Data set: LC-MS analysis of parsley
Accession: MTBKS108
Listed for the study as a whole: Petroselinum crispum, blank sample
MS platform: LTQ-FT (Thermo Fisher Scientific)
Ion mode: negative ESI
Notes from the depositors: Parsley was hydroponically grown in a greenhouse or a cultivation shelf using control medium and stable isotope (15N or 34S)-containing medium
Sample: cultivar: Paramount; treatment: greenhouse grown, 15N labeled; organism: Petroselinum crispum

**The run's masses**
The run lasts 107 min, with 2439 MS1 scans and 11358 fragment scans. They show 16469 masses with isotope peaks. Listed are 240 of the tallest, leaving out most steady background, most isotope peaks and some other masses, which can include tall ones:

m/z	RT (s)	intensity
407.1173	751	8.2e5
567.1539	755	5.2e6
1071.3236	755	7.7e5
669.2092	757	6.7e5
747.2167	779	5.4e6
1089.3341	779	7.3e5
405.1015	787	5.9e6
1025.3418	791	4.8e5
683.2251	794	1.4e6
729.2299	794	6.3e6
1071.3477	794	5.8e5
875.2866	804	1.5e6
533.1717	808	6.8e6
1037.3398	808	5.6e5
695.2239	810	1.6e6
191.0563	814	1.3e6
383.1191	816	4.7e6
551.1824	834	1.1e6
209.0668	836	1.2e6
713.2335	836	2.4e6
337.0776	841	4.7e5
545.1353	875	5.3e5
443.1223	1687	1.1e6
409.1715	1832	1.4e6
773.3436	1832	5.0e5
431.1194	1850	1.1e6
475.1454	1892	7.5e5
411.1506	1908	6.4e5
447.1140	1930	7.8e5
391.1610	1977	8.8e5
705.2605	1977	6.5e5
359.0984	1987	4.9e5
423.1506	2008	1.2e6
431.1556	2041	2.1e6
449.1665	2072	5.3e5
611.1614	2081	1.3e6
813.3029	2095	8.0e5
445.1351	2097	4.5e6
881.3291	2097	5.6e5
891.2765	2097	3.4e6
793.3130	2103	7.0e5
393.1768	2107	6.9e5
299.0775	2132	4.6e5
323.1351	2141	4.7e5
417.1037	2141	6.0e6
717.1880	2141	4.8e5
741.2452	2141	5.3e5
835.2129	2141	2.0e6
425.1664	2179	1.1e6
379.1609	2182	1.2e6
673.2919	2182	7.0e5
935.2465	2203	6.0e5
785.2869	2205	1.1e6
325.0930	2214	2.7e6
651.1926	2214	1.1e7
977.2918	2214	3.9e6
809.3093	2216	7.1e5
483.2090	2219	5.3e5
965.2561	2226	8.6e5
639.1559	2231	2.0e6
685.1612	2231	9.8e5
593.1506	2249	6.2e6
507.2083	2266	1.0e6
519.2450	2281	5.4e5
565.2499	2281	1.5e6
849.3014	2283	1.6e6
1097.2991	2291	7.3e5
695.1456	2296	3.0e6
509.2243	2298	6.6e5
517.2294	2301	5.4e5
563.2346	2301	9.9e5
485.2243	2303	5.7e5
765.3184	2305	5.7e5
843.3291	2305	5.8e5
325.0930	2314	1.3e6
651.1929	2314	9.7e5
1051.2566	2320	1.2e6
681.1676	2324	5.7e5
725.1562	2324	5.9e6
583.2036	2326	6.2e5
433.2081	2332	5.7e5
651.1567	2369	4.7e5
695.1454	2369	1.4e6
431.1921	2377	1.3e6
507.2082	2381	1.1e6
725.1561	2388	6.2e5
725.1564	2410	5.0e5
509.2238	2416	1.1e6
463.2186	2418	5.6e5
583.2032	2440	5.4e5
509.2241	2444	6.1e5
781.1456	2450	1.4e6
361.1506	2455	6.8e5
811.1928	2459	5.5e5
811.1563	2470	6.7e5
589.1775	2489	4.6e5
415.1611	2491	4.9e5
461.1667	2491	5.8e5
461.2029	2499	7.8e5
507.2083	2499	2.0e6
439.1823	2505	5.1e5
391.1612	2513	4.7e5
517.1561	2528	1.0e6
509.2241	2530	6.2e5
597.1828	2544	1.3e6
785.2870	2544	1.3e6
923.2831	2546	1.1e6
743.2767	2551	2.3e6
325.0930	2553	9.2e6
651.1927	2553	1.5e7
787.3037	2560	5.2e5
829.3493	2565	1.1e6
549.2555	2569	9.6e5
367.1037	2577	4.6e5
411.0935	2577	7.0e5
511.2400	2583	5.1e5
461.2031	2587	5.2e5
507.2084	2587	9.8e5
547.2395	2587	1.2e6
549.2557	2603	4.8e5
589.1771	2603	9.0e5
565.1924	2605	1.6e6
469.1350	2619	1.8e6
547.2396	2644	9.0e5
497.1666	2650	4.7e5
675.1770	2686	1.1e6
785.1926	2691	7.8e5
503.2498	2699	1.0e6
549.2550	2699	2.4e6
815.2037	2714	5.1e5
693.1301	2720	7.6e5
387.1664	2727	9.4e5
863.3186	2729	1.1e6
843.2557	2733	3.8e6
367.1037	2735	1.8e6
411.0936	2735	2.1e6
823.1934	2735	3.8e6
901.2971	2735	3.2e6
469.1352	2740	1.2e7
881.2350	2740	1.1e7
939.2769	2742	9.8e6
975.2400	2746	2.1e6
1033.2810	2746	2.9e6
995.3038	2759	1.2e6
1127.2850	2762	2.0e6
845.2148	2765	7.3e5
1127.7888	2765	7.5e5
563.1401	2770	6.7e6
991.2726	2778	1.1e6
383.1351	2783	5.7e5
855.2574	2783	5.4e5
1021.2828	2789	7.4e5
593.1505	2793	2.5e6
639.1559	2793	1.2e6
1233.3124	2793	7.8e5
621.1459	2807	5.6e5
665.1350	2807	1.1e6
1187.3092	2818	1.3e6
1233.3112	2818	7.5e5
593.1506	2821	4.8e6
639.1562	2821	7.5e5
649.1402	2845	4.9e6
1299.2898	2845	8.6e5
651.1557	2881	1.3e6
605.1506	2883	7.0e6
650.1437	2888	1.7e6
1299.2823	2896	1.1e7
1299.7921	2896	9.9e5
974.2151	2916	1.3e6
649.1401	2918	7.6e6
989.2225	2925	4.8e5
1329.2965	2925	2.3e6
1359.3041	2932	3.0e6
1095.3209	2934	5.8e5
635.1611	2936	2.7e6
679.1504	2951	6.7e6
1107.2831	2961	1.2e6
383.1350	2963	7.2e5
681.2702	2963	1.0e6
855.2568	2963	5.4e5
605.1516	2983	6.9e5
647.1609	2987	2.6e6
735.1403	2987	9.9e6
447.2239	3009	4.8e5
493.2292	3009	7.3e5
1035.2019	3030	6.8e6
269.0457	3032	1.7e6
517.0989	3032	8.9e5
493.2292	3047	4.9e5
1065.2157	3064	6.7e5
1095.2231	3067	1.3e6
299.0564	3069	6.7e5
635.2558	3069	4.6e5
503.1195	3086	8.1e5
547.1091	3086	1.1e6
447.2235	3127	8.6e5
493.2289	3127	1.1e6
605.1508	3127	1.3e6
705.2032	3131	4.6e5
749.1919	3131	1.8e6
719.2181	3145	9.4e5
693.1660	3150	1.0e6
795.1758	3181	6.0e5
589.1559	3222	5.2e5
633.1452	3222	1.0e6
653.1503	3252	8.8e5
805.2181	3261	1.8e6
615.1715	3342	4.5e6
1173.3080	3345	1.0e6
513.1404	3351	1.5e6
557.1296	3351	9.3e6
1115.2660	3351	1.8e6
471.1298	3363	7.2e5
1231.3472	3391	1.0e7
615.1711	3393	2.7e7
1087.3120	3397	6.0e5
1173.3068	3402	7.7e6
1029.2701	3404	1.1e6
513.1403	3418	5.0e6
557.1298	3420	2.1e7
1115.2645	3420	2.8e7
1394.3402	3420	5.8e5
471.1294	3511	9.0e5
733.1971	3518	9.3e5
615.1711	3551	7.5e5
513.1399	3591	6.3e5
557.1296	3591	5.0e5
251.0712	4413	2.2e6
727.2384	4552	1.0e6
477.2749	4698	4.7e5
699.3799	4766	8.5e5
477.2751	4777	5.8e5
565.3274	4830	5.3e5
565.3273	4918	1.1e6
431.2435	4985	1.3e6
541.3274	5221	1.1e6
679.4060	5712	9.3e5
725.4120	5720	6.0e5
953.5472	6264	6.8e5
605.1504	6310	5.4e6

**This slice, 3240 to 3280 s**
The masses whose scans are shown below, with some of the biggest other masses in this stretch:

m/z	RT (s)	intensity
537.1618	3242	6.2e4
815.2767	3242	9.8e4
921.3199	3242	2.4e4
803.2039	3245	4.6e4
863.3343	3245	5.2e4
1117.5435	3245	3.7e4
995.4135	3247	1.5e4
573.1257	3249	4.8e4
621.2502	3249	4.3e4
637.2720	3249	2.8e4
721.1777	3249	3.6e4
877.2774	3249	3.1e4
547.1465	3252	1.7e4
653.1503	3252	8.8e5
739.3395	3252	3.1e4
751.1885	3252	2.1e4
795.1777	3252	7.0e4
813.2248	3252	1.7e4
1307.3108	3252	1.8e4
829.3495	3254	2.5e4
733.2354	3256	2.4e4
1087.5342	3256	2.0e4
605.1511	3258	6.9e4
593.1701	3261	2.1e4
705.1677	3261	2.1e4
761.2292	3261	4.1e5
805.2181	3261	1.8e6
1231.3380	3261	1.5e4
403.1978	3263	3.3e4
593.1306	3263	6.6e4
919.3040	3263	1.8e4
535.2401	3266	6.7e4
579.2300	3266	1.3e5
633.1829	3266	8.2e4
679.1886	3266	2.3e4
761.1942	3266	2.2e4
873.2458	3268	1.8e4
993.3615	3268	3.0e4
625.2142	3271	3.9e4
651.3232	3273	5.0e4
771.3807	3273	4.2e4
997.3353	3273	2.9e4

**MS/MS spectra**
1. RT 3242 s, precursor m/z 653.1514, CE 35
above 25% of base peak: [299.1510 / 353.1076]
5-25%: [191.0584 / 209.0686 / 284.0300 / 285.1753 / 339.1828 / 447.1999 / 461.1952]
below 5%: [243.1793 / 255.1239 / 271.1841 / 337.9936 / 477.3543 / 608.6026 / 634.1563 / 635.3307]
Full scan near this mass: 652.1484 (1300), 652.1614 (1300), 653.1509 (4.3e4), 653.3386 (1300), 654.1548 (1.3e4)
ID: Best ion formula, uncertain: C32H29O15-. A better scan would help confirm this.

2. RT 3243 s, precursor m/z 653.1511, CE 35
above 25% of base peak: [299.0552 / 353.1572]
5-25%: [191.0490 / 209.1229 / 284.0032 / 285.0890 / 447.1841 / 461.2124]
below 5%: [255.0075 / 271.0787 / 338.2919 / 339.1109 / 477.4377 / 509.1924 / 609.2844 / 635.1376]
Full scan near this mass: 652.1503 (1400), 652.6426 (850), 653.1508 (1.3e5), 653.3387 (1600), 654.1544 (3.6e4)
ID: Best ion formula, uncertain: C32H29O15-. A better scan would help confirm this.

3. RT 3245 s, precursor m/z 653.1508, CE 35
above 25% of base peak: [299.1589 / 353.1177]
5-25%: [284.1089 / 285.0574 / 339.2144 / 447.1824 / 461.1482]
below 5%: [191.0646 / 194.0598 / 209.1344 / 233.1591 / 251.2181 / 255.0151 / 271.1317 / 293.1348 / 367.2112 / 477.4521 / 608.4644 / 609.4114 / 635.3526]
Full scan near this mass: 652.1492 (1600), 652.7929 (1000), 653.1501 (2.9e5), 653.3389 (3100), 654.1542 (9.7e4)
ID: Best ion formula, uncertain: C32H29O15-. A better scan would help confirm this. Confidence 0.70.
Peaks:
- 209.1344 C16H17-
- 353.1177 C24H17O3-

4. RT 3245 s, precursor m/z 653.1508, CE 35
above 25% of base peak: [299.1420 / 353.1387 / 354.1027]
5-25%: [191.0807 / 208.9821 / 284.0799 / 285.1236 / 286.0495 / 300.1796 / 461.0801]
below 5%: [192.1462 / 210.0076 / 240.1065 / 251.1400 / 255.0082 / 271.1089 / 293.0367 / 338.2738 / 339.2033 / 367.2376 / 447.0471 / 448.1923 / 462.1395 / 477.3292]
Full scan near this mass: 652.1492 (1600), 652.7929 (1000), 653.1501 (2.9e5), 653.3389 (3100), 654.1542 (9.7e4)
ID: Best ion formula, uncertain: C32H29O15-. A better scan would help confirm this.

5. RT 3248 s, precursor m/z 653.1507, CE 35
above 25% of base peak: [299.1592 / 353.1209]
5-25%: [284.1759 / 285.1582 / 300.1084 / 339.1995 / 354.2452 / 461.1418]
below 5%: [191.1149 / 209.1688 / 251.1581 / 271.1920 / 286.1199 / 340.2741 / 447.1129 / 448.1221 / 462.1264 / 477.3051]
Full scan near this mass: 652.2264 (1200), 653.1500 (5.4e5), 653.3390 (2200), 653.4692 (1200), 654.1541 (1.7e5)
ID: Best ion formula, uncertain: C32H28F3N4O4S2-. A better scan would help confirm this. Confidence 0.73.
Ranked candidates for C32H29F3N4O4S2 [M-H]-:
- 11% CCCCc1nn(-c2ccccc2C(F)(F)F)c(=O)n1Cc1ccc(-c2ccccc2S(=O)(=O)NC(=O)c2sccc2C)cc1
- 8% CCCCc1nn(-c2ccccc2C(F)(F)F)c(=O)n1Cc1ccc(-c2ccccc2S(=O)(=O)NC(=O)c2ccc(C)s2)cc1
- 81% not listed
Peaks:
- 191.1149 C6H15N4O3-

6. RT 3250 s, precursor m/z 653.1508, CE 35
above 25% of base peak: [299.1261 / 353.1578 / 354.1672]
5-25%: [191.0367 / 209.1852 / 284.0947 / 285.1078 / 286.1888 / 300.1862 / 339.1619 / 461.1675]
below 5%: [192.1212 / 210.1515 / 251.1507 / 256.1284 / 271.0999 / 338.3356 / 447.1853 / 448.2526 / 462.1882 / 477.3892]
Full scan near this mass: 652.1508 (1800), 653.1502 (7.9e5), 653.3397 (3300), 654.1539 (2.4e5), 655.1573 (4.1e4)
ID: Best ion formula, uncertain: C32H28F3N4O4S2-. A better scan would help confirm this. Confidence 0.73.
Ranked candidates for C32H29F3N4O4S2 [M-H]-:
- 11% CCCCc1nn(-c2ccccc2C(F)(F)F)c(=O)n1Cc1ccc(-c2ccccc2S(=O)(=O)NC(=O)c2sccc2C)cc1
- 8% CCCCc1nn(-c2ccccc2C(F)(F)F)c(=O)n1Cc1ccc(-c2ccccc2S(=O)(=O)NC(=O)c2ccc(C)s2)cc1
- 81% not listed

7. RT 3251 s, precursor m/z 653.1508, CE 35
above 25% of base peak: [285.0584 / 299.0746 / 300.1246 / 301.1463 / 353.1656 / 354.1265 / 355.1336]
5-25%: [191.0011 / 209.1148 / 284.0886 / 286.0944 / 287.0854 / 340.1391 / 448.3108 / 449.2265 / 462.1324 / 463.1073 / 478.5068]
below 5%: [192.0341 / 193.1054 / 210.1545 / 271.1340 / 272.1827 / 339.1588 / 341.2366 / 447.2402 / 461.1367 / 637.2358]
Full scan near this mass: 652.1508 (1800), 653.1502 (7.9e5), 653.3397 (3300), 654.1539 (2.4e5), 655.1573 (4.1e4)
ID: Best ion formula, uncertain: C32H28F3N4O4S2-. A better scan would help confirm this. Confidence 0.73.
Ranked candidates for C32H29F3N4O4S2 [M-H]-:
- 11% CCCCc1nn(-c2ccccc2C(F)(F)F)c(=O)n1Cc1ccc(-c2ccccc2S(=O)(=O)NC(=O)c2sccc2C)cc1
- 8% CCCCc1nn(-c2ccccc2C(F)(F)F)c(=O)n1Cc1ccc(-c2ccccc2S(=O)(=O)NC(=O)c2ccc(C)s2)cc1
- 81% not listed
Peaks:
- 191.0011 C7H8FOS2-
- 192.0341 C6H10NO4S-

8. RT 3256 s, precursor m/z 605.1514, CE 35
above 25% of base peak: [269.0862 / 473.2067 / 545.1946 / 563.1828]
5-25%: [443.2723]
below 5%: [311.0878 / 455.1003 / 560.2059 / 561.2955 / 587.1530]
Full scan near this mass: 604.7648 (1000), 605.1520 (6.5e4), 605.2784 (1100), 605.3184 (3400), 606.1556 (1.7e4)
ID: Best ion formula, uncertain: C28H29O15-. A better scan would help confirm this. Much of the strong signal is not assigned to this ion.

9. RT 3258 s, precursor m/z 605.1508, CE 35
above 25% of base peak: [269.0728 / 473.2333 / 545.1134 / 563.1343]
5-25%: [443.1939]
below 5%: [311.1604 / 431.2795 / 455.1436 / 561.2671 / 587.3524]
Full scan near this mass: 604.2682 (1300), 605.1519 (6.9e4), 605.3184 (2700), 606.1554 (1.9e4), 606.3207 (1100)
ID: Best ion formula, uncertain: C28H29O15-. A better scan would help confirm this. Much of the strong signal is not assigned to this ion.

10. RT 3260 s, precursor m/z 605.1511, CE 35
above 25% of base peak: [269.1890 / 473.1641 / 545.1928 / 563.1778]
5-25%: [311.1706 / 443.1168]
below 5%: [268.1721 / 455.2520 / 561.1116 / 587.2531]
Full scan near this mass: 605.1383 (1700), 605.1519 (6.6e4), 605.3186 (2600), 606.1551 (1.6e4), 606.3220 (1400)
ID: Best ion formula, uncertain: C28H29O15-. A better scan would help confirm this. Much of the strong signal is not assigned to this ion.

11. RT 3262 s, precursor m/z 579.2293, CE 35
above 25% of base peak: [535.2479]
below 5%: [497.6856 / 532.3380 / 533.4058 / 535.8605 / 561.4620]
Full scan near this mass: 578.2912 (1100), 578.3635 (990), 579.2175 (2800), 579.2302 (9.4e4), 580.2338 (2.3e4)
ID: Best ion formula, uncertain: C25H39O15-.

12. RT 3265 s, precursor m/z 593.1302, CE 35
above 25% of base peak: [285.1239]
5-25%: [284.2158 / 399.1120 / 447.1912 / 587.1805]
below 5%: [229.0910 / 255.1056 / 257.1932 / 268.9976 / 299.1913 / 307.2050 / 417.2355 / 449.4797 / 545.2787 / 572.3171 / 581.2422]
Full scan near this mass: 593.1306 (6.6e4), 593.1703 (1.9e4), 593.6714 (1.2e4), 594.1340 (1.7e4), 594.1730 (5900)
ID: Best ion formula, uncertain: C30H24F3N4O2S2-. This ion alone may not settle the call.

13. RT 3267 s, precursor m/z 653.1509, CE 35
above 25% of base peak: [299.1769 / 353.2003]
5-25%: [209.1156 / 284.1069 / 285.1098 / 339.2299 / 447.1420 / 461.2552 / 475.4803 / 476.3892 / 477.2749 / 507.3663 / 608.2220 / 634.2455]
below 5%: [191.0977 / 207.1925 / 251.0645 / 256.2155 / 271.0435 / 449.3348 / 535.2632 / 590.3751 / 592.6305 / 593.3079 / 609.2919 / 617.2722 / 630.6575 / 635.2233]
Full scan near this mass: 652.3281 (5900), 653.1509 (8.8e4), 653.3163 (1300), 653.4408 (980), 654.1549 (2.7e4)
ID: Best ion formula, uncertain: C32H28F3N4O4S2-.

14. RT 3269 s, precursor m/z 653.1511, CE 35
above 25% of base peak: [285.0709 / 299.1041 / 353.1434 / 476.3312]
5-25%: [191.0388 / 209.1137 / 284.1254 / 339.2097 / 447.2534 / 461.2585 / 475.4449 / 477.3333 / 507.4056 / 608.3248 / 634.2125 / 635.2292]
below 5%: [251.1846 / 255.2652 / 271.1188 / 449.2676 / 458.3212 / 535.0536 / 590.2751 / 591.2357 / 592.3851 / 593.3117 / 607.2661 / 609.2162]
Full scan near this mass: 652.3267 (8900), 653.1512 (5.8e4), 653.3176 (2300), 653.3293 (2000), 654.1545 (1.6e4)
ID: Best ion formula, uncertain: C32H28F3N4O4S2-. A better scan would help confirm this. Confidence 0.73.
Ranked candidates for C32H29F3N4O4S2 [M-H]-:
- 19% CCCCc1nn(-c2ccccc2C(F)(F)F)c(=O)n1Cc1ccc(-c2ccccc2S(=O)(=O)NC(=O)c2sccc2C)cc1
- 6% CCCCc1nn(-c2ccccc2C(F)(F)F)c(=O)n1Cc1ccc(-c2ccccc2S(=O)(=O)NC(=O)c2ccc(C)s2)cc1
- 75% not listed
Peaks:
- 209.1137 C8H18FN2OS-

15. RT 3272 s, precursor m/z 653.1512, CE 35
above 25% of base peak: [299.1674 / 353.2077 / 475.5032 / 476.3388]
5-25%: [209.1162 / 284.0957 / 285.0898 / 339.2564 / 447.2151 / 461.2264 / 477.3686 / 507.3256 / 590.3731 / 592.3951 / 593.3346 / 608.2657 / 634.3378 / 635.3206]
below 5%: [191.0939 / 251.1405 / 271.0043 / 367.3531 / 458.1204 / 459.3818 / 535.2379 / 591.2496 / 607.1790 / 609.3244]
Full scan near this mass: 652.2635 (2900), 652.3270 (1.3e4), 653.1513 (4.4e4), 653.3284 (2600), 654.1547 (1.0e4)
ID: Best ion formula, uncertain: C32H28F3N4O4S2-. Much of the strong signal is not assigned to this ion.

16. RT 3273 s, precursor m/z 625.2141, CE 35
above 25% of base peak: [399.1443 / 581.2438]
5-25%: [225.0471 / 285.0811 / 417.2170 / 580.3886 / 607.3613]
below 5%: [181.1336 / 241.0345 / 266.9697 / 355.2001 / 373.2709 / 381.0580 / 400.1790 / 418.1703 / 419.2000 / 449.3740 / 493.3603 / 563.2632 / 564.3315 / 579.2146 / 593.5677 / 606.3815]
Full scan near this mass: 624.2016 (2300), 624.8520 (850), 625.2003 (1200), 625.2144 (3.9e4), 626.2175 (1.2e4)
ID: Best ion formula, uncertain: C29H37O15-. Confidence 0.68.
Peaks:
- 399.1443 C22H23O7-

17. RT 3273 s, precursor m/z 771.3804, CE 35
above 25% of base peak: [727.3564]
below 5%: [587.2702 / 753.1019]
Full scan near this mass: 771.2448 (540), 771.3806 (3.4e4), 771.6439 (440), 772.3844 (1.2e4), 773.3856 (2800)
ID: Best ion formula, uncertain: C38H59O16-. A better scan would help confirm this. Confidence 0.90.
Peaks:
- 727.3564 C36H55O15- (C2H4O lost)

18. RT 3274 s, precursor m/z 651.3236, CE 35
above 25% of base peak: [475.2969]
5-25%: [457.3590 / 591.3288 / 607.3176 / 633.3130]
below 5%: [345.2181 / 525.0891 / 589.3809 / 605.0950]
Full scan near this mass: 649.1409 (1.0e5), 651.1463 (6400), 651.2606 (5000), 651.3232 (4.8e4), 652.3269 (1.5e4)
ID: Mass differences fit H2O to 633.3130. Ranked ion formulas (unconfirmed): C37H45F2N2O6- 0.50; C38H46F3N2O2S- 0.50. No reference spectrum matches.

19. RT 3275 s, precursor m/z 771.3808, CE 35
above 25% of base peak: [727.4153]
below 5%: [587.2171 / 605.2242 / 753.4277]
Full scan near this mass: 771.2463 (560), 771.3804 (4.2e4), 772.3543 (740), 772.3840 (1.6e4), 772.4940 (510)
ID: Best ion formula, uncertain: C38H59O16-. A better scan would help confirm this. Much of the strong signal is not assigned to this ion.

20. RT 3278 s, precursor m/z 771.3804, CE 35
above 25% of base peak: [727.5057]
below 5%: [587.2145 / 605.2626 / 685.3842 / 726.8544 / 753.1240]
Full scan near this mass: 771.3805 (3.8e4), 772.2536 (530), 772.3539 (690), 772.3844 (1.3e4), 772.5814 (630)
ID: Best ion formula, uncertain: C38H59O16-. A better scan would help confirm this. Much of the strong signal is not assigned to this ion.

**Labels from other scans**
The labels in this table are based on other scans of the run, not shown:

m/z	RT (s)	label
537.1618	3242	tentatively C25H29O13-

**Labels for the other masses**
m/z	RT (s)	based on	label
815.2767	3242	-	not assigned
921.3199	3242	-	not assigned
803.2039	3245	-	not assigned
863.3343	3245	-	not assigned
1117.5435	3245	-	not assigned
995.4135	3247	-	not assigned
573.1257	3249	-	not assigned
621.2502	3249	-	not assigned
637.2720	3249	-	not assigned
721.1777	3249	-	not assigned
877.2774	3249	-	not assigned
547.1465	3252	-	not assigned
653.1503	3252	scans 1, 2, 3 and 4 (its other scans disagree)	tentatively C32H29O15-
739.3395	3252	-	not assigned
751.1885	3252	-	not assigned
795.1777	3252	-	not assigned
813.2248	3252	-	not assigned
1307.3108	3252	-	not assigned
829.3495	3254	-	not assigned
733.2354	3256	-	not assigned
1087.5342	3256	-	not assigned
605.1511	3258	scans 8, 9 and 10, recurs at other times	tentatively C28H29O15- (the spectrum may be mixed) (perhaps background, or a peak's tail)
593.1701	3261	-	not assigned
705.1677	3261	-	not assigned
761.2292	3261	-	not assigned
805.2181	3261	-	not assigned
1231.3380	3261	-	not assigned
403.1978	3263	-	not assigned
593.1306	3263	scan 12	tentatively C30H24F3N4O2S2-
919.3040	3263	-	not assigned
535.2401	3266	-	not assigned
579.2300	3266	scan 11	tentatively C25H39O15-
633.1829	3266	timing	probably [M-H+HCOONa]- of the molecule that gives 625.2142 (tentatively C27H34O13)
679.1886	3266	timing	probably [M+CF3COO]- of the molecule that gives 625.2142 (tentatively C27H34O13)
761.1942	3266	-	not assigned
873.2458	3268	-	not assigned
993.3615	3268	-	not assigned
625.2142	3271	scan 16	tentatively C29H37O15-, which with 633.1829 and 679.1886 fits [M+CH3COO]- of C27H34O13
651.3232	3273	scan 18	not assigned
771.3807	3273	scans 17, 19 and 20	tentatively C38H59O16-
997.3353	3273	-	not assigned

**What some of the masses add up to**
- At 3271 s, 3 masses probably come from one molecule, C27H34O13: 625.2142 [M+CH3COO]-, 633.1829 [M-H+HCOONa]- and 679.1886 [M+CF3COO]-.